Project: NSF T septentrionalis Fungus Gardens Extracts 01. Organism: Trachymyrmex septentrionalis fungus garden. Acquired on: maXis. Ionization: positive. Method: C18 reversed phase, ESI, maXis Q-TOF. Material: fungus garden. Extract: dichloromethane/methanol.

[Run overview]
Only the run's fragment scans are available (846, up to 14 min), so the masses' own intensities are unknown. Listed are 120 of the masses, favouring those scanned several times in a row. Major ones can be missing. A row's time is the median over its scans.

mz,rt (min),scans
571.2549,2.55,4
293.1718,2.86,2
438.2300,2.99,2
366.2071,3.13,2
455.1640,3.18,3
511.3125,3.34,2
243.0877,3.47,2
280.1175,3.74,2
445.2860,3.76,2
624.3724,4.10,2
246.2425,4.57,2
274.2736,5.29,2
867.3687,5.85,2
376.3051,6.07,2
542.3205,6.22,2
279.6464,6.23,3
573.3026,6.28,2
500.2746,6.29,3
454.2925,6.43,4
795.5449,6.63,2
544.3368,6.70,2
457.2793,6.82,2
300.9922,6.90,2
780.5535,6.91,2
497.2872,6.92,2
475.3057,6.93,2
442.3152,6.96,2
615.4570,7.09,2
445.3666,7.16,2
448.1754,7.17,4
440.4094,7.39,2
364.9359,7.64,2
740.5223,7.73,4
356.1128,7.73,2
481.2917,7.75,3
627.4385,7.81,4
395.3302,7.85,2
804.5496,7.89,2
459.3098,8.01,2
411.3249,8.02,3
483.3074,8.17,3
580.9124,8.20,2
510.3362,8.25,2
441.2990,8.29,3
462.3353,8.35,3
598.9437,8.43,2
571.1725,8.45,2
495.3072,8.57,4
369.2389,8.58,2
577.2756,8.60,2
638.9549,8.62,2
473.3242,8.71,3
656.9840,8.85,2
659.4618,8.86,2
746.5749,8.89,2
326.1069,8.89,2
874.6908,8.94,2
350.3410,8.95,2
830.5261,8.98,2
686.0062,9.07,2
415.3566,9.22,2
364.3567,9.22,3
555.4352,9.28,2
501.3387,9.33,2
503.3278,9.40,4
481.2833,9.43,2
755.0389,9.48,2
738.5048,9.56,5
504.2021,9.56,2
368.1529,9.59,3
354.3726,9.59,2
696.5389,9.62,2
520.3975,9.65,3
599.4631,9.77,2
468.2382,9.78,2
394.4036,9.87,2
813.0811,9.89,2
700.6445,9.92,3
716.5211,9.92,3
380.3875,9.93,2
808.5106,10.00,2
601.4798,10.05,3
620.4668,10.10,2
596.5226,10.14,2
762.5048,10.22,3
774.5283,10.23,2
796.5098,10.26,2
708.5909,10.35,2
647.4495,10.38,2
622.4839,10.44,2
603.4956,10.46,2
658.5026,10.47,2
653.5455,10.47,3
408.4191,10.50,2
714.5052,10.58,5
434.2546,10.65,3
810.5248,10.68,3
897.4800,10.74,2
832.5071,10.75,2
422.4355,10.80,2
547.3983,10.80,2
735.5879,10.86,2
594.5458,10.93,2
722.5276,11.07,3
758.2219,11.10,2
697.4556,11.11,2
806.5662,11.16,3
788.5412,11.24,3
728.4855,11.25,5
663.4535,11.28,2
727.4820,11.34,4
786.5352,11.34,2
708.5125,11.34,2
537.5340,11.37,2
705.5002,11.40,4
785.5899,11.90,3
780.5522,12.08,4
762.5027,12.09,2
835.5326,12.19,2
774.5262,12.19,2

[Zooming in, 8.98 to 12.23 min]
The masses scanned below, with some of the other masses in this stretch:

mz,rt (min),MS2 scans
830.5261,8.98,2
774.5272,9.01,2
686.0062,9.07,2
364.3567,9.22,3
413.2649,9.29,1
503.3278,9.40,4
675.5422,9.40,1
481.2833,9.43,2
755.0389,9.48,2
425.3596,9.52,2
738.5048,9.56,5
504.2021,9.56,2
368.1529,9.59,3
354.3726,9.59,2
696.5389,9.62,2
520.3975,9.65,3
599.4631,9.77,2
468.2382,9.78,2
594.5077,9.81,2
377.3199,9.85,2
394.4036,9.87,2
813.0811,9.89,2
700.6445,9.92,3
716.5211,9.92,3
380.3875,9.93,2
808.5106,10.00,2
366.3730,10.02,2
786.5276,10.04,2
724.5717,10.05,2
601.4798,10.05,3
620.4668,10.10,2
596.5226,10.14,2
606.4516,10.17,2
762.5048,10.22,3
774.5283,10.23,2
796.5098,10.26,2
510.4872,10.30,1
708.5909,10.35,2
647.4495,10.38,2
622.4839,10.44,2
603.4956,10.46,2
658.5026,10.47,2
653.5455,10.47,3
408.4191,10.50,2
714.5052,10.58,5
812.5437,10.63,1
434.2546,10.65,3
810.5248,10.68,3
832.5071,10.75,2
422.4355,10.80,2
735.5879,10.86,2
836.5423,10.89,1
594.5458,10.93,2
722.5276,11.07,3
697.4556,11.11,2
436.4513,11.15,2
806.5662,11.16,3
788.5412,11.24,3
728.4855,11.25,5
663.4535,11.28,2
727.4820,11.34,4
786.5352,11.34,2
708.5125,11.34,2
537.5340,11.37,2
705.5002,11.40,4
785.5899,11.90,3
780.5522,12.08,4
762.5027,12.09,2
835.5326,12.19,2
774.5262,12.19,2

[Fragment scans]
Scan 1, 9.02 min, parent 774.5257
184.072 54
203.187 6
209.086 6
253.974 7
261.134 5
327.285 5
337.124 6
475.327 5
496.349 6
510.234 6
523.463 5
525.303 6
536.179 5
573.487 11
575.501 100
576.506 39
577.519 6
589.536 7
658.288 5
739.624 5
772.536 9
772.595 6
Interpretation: Composition C41H77NO10P+; not identified further.
Peak assignments:
- 577.519 = C37H69O4+ loss of C4H8NO6P
- 575.501 = C37H67O4+ loss of C4H10NO6P
- 573.487 = C37H65O4+
- 261.134 = C12H21O6+

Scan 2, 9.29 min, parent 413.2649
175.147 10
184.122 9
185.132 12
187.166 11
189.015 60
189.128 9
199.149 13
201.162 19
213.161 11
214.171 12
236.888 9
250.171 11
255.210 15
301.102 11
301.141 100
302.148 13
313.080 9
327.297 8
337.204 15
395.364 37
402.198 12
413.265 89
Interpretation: Tentatively Dioctyl Phthalate, CCCCCCCCOC(=O)c1ccccc1C(=O)OCCCCCCCC or a related isomer (C24H38O4, [M+Na]+).
Peak assignments:
- 413.265 = C24H38NaO4+ precursor
- 302.148 = C16H23NaO4+•
- 301.141 = C16H22NaO4+ loss of C8H16
- 255.210 = C19H27+ loss of C5H11NaO4
- 214.171 = C16H22+•
- 189.015 = C8H6NaO4+
- 185.132 = C14H17+

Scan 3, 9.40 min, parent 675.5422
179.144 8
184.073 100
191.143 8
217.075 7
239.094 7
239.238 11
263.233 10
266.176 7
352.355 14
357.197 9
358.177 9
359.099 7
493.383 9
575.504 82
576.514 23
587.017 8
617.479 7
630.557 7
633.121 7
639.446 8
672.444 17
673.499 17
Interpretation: Fragments are those of a sphingomyelin. Mass fits SM 32:1;O2, C37H75N2O6P, as [M+H]+. Only the total of carbons and double bonds is known.
Peak assignments:
- 358.177 = C17H29NO5P+
- 263.233 = C13H31N2O3+
- 191.143 = C13H19O+
- 184.073 = C5H15NO4P+

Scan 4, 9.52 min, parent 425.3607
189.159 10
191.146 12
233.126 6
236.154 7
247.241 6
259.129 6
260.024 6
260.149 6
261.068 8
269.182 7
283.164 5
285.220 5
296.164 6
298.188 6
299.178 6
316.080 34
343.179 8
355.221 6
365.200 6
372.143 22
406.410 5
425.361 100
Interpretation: Unassigned.

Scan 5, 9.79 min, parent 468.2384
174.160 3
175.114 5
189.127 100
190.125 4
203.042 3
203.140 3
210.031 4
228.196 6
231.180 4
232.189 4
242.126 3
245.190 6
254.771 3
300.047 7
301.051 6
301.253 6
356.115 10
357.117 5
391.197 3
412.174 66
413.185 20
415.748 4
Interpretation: Tentative composition C27H34NO6+. A better scan would help confirm this.
Peak assignments:
- 412.174 = C23H26NO6+ loss of C4H8
- 245.190 = C17H25O+
- 228.196 = C13H26NO2+
- 189.127 = C13H17O+

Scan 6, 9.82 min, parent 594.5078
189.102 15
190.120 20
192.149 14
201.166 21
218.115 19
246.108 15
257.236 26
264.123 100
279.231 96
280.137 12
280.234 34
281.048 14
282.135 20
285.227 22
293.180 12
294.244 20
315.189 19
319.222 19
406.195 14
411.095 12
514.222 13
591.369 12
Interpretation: Tentative composition C36H68NO5+.

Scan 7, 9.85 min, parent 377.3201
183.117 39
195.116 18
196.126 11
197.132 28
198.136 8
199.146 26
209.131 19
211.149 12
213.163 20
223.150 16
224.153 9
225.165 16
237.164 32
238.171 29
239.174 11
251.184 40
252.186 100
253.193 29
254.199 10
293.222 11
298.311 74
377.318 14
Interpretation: Tentative composition C28H41+. A better scan would help confirm this.

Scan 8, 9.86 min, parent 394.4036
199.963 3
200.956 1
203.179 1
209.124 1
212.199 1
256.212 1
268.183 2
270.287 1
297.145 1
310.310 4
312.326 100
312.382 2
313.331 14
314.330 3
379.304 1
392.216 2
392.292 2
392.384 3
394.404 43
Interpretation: C26H52NO+; most likely C26H51NO as [M+H]+. No structure assigned. A better scan would help confirm this.
Peak assignments:
- 394.404 = C26H52NO+ precursor
- 312.326 = C20H42NO+ loss of C6H10
Possible structures for C26H51NO [M+H]+ (probability):
- CCCCCCCCCCCCCCCCCCCC(=O)NC1CCCCC1 (in silico) (17%)
- 2-cyclohexyl-N-ethyl-2-hexyldodecanamide, CCCCCCCCCCC(CCCCCC)(C(=O)NCC)C1CCCCC1 (3%)
- something else (80%)

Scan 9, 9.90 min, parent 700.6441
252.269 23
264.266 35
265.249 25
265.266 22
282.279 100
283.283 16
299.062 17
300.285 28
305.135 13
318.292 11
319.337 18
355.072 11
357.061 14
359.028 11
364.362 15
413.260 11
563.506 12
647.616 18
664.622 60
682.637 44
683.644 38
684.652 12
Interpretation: Composition C42H86NO6+; not identified further.
Peak assignments:
- 682.637 = C42H84NO5+ loss of H2O
- 664.622 = C42H82NO4+ loss of 2 H2O
- 319.337 = C23H43+
- 318.292 = C22H38O+•
- 282.279 = C18H36NO+
- 252.269 = C17H34N+

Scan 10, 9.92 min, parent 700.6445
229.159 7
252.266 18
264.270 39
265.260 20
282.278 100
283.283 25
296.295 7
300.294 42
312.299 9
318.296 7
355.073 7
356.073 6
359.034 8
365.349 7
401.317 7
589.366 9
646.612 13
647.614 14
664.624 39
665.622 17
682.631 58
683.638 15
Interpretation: C42H86NO6+; most likely C42H85NO6 as [M+H]+. No structure assigned. A better scan would help confirm this.
Peak assignments:
- 682.631 = C42H84NO5+ loss of H2O
- 664.624 = C42H82NO4+ loss of 2 H2O
- 646.612 = C42H80NO3+ loss of 3 H2O
- 296.295 = C19H38NO+
- 282.278 = C18H36NO+
- 229.159 = C16H21O+

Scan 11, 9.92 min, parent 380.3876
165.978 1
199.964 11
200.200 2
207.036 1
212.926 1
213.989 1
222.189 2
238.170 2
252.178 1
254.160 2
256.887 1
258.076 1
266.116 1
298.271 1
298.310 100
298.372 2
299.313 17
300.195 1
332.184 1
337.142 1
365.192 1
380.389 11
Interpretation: Composition C25H50NO+; not identified further. A better scan would help confirm this.
Peak assignments:
- 380.389 = C25H50NO+ precursor
- 298.310 = C19H40NO+ loss of C6H10

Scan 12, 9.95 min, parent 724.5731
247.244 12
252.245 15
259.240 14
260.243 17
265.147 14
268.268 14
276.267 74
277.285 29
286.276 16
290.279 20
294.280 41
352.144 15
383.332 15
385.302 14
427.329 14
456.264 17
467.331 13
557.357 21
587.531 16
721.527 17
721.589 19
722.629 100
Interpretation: Tentative composition C42H78NO8+.

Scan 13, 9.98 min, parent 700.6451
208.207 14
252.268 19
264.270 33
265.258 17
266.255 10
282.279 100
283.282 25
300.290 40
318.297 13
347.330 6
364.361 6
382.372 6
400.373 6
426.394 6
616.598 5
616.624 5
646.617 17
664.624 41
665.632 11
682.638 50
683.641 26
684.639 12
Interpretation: C42H86NO6+; most likely C42H85NO6 as [M+H]+. No structure assigned.
Peak assignments:
- 664.624 = C42H82NO4+ loss of 2 H2O
- 426.394 = C26H52NO3+
- 347.330 = C24H43O+
- 300.290 = C18H38NO2+
- 282.279 = C18H36NO+
- 252.268 = C17H34N+

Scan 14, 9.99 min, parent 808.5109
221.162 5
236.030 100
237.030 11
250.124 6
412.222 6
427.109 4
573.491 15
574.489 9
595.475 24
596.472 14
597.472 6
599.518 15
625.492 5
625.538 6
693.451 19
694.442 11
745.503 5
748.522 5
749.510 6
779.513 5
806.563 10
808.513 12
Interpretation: Tentatively the lipid PS 38:6 (C44H74NO10P, [M+H]+).
Peak assignments:
- 808.513 = C44H75NO10P+ precursor
- 749.510 = C43H74O8P+ loss of CHNO2
- 694.442 = C38H65NO8P+ loss of C6H10O2
- 597.472 = C35H65O7+
- 573.491 = C40H63NO+•
- 250.124 = C17H16NO+
- 237.030 = C11H10O4P+

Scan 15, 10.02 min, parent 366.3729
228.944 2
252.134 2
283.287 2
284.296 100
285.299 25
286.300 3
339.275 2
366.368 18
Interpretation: Tentatively N-cyclohexyloctadecanamide, CCCCCCCCCCCCCCCCCC(=O)NC1CCCCC1 or a related isomer (C24H47NO, [M+H]+).
Peak assignments:
- 284.296 = C18H38NO+ loss of C6H10

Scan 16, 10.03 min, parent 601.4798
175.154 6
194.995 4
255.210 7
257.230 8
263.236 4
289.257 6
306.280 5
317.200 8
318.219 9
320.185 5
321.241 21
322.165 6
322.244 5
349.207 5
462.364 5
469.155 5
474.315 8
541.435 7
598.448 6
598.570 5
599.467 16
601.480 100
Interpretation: Tentative composition C36H66NaO5+. Another ion of the same compound would help confirm this.

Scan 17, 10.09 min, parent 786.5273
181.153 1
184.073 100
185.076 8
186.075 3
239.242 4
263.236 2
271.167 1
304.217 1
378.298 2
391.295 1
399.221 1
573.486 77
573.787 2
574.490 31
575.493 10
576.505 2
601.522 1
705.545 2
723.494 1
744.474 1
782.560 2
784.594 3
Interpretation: Probably PS 36:3, C42H76NO10P, as [M+H]+.
Peak assignments:
- 573.486 = C37H65O4+
- 184.073 = C5H15NO4P+

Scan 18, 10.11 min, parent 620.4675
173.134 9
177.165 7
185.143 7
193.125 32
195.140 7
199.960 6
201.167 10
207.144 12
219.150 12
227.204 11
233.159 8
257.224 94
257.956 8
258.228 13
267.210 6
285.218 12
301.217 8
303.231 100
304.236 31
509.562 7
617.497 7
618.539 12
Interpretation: Tentative composition C40H62NO4+. A better scan would help confirm this.

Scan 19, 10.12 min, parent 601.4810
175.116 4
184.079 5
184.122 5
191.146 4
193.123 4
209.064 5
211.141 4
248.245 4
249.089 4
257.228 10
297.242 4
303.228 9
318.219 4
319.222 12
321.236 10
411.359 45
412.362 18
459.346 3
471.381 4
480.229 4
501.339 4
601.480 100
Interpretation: Tentative composition C36H66NaO5+. Another ion of the same compound would help confirm this.

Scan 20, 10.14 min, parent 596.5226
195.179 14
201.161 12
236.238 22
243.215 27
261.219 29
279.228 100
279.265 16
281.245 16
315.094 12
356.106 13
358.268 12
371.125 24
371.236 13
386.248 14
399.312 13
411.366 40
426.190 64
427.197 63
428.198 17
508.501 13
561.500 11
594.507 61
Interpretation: Tentative composition C36H70NO5+. A better scan would help confirm this. Much of the strong signal is not assigned to this ion.

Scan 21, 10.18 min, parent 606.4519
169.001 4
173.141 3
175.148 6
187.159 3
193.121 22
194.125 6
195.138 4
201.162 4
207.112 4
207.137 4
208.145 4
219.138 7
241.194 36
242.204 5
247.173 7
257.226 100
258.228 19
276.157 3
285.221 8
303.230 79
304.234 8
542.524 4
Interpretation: Tentative composition C39H60NO4+. A better scan would help confirm this.
Peak assignments:
- 303.230 = C20H31O2+
- 285.221 = C20H29O+
- 257.226 = C19H29+
- 241.194 = C18H25+
- 219.138 = C14H19O2+
- 193.121 = C12H17O2+
- 175.148 = C13H19+

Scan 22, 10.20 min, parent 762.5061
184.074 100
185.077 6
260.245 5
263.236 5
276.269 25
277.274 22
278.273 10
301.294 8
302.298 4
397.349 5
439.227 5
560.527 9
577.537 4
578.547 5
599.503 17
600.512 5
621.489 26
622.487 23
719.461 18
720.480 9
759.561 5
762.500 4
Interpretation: Tentative composition C43H73NO8P+.
Peak assignments:
- 762.500 = C43H73NO8P+ precursor
- 719.461 = C41H68O8P+ loss of C2H5N
- 621.489 = C41H65O4+ loss of C2H8NO4P
- 599.503 = C39H67O4+ loss of C4H6NO4P
- 276.269 = C19H34N+
- 263.236 = C18H31O+
- 184.074 = C5H15NO4P+

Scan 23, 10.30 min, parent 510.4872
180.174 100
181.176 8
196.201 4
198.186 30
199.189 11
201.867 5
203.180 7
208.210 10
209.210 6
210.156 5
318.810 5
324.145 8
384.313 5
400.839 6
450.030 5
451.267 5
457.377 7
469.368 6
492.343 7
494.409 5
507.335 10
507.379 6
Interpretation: Composition C32H64NO3+; not identified further.
Peak assignments:
- 203.180 = C15H23+
- 180.174 = C12H22N+

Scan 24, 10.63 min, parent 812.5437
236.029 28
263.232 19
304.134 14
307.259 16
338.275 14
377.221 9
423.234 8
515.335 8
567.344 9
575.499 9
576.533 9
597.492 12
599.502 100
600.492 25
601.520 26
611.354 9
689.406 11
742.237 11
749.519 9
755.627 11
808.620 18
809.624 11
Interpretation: Tentative composition C44H79NO10P+.
Peak assignments:
- 601.520 = C39H69O4+
- 599.502 = C39H67O4+
- 597.492 = C42H63NO+•
- 576.533 = C37H70NO3+
- 567.344 = C31H52O7P+
- 304.134 = C20H18NO2+

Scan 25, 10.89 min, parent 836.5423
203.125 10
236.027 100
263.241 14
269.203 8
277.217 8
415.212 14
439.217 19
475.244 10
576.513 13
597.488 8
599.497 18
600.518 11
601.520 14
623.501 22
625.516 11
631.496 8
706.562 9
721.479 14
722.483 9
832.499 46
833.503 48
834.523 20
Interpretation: Tentative composition C46H79NO10P+.
Peak assignments:
- 721.479 = C41H70O8P+ loss of C5H9NO2
- 706.562 = C42H76NO7+ loss of C4H3O3P
- 601.520 = C39H69O4+
- 600.518 = C35H70NO6+
- 475.244 = C23H40O8P+
- 415.212 = C24H31O6+
- 277.217 = C18H29O2+

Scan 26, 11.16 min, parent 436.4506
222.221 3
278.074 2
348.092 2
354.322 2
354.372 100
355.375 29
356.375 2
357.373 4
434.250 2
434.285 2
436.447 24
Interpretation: Composition C29H58NO+; not identified further.
Peak assignments:
- 436.447 = C29H58NO+ precursor
- 354.372 = C23H48NO+ loss of C6H10
Possible structures for C29H57NO [M+H]+ (probability):
- N-cyclohexyl-N-methyldocosanamide, CCCCCCCCCCCCCCCCCCCCCC(=O)N(C)C1CCCCC1 (12%)
- CCCCCCCCCCCCCCCCCCCCCCC(=O)NC1CCCCC1 (in silico) (8%)
- something else (80%)

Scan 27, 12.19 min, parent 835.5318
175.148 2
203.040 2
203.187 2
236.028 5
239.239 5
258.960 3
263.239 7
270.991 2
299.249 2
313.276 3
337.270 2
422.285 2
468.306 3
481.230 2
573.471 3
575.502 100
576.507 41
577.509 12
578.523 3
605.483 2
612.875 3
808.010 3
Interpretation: C43H80O13P+; most likely C43H79O13P as [M+H]+. No structure assigned.
Peak assignments:
- 575.502 = C37H67O4+

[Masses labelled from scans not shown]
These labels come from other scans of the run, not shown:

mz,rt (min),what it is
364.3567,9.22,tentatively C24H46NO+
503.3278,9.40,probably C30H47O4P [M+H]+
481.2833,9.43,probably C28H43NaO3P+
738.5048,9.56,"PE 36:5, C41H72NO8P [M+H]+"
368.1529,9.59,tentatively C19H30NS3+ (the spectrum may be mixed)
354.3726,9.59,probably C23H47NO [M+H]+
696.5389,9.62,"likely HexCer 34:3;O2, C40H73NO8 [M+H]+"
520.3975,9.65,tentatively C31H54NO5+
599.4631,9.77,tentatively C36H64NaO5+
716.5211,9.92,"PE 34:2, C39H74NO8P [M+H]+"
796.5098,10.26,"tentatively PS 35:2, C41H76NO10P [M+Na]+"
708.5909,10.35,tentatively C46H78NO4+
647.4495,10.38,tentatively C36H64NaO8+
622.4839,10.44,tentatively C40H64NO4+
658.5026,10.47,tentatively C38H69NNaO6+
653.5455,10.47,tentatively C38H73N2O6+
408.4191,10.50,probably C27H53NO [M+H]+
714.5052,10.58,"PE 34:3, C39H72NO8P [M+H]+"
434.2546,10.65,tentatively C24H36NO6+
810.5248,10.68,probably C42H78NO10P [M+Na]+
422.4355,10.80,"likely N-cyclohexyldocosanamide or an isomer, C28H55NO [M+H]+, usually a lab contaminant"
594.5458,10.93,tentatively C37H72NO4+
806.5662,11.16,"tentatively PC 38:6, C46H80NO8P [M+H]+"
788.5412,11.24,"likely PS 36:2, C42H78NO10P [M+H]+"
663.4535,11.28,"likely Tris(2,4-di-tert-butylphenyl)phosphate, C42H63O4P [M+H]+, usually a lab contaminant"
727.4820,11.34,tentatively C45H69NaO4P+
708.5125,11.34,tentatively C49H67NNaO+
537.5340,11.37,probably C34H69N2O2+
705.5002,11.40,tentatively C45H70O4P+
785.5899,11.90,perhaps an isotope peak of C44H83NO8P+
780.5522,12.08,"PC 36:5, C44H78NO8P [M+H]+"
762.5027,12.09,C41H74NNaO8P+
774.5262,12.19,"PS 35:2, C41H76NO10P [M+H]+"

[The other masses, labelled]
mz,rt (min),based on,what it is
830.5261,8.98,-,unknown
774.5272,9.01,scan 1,C41H77NO10P+
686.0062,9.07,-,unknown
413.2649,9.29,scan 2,"tentatively Dioctyl Phthalate or an isomer, C24H38O4 [M+Na]+, usually a lab contaminant"
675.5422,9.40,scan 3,"SM 32:1;O2, C37H75N2O6P [M+H]+"
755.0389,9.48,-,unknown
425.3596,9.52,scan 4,unknown
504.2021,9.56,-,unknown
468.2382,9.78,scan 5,tentatively C27H34NO6+
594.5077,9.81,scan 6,tentatively C36H68NO5+
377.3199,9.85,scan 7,tentatively C28H41+
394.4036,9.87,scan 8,probably C26H51NO [M+H]+
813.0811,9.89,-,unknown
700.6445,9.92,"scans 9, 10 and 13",probably C42H85NO6 [M+H]+
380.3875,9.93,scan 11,probably C25H50NO+
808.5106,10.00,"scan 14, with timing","tentatively PS 38:6, C44H74NO10P [M+H]+, though it may just be [M+Na]+ of the molecule that gives 786.5276 (likely PS 36:3)"
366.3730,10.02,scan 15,"tentatively N-cyclohexyloctadecanamide or an isomer, C24H47NO [M+H]+, usually a lab contaminant"
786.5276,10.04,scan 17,"likely PS 36:3, C42H76NO10P [M+H]+"
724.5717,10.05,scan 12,tentatively C42H78NO8+
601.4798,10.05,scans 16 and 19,tentatively C36H66NaO5+
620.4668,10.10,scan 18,tentatively C40H62NO4+
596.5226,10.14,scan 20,tentatively C36H70NO5+ (the spectrum may be mixed)
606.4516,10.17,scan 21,tentatively C39H60NO4+
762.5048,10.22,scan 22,tentatively C43H73NO8P+
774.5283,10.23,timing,probably [M+H]+ of the molecule that gives 796.5098 (tentatively PS 35:2)
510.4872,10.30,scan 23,C32H64NO3+
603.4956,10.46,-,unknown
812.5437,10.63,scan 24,tentatively C44H79NO10P+
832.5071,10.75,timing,probably [M+2Na-H]+ of the molecule that gives 810.5248 (C42H78NO10P)
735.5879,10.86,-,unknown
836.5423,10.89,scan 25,tentatively C46H79NO10P+
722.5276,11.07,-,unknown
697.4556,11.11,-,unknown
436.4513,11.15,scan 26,C29H58NO+
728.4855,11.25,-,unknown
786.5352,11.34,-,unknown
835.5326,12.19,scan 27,probably C43H79O13P [M+H]+

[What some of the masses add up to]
- At 10.26 min, 2 masses probably come from one molecule, tentatively PS 35:2 (C41H76NO10P): 796.5098 [M+Na]+ and 774.5283 [M+H]+.
- At 10.68 min, 2 masses probably come from one molecule, C42H78NO10P: 810.5248 [M+Na]+ and 832.5071 [M+2Na-H]+.